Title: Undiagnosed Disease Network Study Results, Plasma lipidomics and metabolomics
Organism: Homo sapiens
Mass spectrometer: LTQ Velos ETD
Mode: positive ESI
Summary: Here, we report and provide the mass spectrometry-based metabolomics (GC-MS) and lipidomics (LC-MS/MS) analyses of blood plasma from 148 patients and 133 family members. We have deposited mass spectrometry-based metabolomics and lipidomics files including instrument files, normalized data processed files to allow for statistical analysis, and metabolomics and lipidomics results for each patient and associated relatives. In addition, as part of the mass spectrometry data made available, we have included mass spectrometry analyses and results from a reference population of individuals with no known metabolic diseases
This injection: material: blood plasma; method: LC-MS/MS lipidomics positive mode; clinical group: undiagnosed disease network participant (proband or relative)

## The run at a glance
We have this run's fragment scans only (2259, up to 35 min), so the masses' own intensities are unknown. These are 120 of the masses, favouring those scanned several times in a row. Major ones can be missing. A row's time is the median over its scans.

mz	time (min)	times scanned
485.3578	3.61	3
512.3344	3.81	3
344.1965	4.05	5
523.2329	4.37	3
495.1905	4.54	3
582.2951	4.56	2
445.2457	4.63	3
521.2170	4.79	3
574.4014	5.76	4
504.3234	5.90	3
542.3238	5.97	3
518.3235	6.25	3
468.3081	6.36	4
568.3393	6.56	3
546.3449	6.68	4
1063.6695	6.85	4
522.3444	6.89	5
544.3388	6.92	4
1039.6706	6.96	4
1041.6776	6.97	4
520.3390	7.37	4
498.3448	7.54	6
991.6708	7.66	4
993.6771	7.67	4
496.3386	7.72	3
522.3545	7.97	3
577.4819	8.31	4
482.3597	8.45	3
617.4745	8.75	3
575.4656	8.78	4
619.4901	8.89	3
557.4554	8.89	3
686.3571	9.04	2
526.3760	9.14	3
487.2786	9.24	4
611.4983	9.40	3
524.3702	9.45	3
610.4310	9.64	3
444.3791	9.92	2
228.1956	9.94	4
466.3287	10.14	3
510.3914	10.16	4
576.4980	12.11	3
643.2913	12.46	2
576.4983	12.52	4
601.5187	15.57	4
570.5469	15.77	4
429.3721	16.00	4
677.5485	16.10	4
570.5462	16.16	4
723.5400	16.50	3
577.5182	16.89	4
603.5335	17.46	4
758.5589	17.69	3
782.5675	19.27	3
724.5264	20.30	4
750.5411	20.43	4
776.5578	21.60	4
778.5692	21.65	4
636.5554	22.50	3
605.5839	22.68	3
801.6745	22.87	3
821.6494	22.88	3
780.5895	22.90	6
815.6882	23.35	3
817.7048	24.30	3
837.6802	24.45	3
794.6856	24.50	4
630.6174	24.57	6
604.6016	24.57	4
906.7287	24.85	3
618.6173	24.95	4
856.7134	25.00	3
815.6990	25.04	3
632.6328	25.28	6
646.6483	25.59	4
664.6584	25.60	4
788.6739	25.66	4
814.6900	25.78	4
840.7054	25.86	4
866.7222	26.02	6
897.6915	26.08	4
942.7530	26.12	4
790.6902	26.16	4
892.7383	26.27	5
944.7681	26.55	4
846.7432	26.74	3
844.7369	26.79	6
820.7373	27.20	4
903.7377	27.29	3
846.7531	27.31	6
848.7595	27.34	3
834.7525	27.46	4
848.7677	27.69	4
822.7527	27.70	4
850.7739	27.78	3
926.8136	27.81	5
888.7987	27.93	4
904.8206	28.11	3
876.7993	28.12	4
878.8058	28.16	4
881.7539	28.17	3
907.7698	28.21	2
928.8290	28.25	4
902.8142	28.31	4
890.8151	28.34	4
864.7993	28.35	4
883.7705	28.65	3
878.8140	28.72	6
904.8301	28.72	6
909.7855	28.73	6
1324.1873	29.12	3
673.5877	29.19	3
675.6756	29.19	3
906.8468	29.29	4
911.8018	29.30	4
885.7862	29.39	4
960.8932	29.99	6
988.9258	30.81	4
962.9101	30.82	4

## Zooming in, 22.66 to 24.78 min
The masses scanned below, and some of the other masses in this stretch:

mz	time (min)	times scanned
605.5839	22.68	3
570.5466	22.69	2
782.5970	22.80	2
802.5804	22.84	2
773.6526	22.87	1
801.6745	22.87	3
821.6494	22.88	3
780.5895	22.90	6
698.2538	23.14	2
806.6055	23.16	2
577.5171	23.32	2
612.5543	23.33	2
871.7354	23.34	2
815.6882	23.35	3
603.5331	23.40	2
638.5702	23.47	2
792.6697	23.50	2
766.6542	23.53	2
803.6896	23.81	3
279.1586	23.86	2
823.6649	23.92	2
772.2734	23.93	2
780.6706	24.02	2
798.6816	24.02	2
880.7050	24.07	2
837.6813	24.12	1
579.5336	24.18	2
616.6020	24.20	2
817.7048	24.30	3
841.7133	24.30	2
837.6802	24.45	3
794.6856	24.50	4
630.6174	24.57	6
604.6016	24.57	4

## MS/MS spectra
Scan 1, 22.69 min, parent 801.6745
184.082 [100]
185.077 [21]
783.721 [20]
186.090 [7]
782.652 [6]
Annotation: Tentative composition C46H92N2O6P+. The selected precursor is its M+2 isotope peak.

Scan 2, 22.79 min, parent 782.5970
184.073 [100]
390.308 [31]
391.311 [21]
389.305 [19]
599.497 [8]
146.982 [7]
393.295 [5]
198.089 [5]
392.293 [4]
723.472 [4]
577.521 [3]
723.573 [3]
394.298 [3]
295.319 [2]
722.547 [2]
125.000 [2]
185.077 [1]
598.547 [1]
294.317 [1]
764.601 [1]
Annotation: Tentative composition C45H83NO7P+. The selected precursor is its M+2 isotope peak.

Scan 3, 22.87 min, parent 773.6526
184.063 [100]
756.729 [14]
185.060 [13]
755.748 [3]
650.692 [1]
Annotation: Tentative composition C44H90N2O6P+.

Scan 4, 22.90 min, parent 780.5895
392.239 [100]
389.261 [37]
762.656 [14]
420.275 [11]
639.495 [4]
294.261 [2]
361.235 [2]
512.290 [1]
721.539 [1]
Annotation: Ion formula C45H83NO7P+; adduct and structure open. This scan alone may not settle the call.

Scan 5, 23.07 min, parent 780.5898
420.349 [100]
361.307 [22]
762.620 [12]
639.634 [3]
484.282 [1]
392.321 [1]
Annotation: Tentative composition C45H83NO7P+. This scan alone may not settle the call.

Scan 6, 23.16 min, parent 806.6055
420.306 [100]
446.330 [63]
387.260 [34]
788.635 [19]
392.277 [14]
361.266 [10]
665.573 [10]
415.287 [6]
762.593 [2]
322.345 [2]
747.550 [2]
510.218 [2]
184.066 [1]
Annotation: Ion formula C47H85NO7P+; adduct and structure open. This scan alone may not settle the call.

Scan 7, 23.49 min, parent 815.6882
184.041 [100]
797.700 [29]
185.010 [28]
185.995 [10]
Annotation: Tentative composition C47H94N2O6P+. The selected precursor is its M+2 isotope peak.

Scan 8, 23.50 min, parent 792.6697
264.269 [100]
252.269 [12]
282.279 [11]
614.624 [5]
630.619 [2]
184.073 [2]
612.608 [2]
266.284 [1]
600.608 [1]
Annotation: Probably HexCer 42:2;O2, C48H91NO8, as [M+H-H2O]+.
Assigned peaks:
614.624: C42H80NO+
282.279: C18H36NO+
264.269: C18H34N+
252.269: C17H34N+

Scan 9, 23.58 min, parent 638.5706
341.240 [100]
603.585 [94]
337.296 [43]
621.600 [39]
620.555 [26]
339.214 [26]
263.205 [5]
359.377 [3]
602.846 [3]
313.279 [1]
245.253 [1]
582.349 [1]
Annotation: Ion formula C39H76NO5+; adduct and structure open. This scan alone may not settle the call. Much of the strong signal is not assigned to this ion.

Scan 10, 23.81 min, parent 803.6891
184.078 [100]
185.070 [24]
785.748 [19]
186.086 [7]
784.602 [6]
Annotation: Tentative composition C46H94N2O6P+. The selected precursor is its M+2 isotope peak.

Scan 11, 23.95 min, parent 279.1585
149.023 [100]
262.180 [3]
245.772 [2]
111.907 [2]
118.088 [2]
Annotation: Likely formula C16H22O4 ([M+H]+, ion C16H23O4+). Likely class: Benzene and substituted derivatives.
Possible structures for C16H22O4 [M+H]+ (probability):
Dibutyl phthalate, CCCCOC(=O)c1ccccc1C(=O)OCCCC, p=0.27
Diisobutyl phthalate, CC(C)COC(=O)c1ccccc1C(=O)OCC(C)C, p=0.08
Octyl hydrogen phthalate, CCCCCCCCOC(=O)c1ccccc1C(=O)O, p=0.07
not listed, p=0.58
Assigned peaks:
149.023: C8H5O3+

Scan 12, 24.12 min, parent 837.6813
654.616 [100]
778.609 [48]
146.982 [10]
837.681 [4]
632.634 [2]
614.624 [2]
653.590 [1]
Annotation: Probably SM 42:1;O2, C47H95N2O6P, as [M+Na]+.
Assigned peaks:
837.681: C47H95N2NaO6P+ (precursor)
778.609: C44H86NNaO6P+ loss of C3H9N
146.982: C2H5NaO4P+

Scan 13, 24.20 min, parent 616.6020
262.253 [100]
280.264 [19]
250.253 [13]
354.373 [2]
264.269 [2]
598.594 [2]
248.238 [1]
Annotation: Ion formula C41H78NO2+; adduct and structure open. Likely class: Fatty Acyls.
Assigned peaks:
280.264: C18H34NO+
262.253: C18H32N+
250.253: C17H32N+

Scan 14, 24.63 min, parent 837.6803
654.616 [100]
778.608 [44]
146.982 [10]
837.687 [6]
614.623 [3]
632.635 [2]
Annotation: Probably SM 42:1;O2, C47H95N2O6P, as [M+Na]+.
Assigned peaks:
837.687: C47H95N2NaO6P+ (precursor)
778.608: C44H86NNaO6P+ loss of C3H9N
146.982: C2H5NaO4P+

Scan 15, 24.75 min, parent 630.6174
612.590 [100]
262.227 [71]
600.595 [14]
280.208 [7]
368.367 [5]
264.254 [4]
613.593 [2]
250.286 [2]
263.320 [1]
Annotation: Tentative composition C42H80NO2+. This scan alone may not settle the call.

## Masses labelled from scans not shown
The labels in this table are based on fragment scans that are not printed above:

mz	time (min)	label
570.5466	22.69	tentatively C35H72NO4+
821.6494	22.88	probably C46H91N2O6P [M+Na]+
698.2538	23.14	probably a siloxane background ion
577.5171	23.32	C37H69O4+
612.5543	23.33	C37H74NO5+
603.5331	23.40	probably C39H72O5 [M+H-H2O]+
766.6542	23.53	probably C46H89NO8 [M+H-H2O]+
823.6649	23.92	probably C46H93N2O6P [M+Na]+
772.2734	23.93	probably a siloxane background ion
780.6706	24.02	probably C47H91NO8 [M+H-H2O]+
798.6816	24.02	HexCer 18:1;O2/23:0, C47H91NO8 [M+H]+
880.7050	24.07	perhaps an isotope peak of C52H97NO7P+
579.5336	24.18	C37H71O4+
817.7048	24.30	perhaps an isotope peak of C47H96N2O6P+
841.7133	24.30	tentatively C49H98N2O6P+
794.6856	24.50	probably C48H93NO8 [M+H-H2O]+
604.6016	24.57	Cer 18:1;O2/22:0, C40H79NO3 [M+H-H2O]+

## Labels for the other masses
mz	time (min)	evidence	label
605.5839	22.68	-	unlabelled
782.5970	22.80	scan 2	perhaps an isotope peak of C45H83NO7P+
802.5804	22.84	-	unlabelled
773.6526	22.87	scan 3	tentatively C44H90N2O6P+
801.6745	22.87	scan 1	perhaps an isotope peak of C46H92N2O6P+
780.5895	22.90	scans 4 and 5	probably C45H83NO7P+
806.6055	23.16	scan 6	probably C47H85NO7P+
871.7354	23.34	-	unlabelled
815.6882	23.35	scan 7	perhaps an isotope peak of C47H94N2O6P+
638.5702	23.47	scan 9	probably C39H76NO5+ (the spectrum may be mixed)
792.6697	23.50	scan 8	likely HexCer 42:2;O2, C48H91NO8 [M+H-H2O]+
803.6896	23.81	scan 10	perhaps an isotope peak of C46H94N2O6P+
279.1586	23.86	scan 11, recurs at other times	probably C16H22O4 [M+H]+ (perhaps background, or a peak's tail)
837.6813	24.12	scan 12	likely SM 42:1;O2, C47H95N2O6P [M+Na]+
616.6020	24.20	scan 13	C41H78NO2+
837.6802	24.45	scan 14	likely SM 42:1;O2, C47H95N2O6P [M+Na]+
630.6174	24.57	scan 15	tentatively C42H80NO2+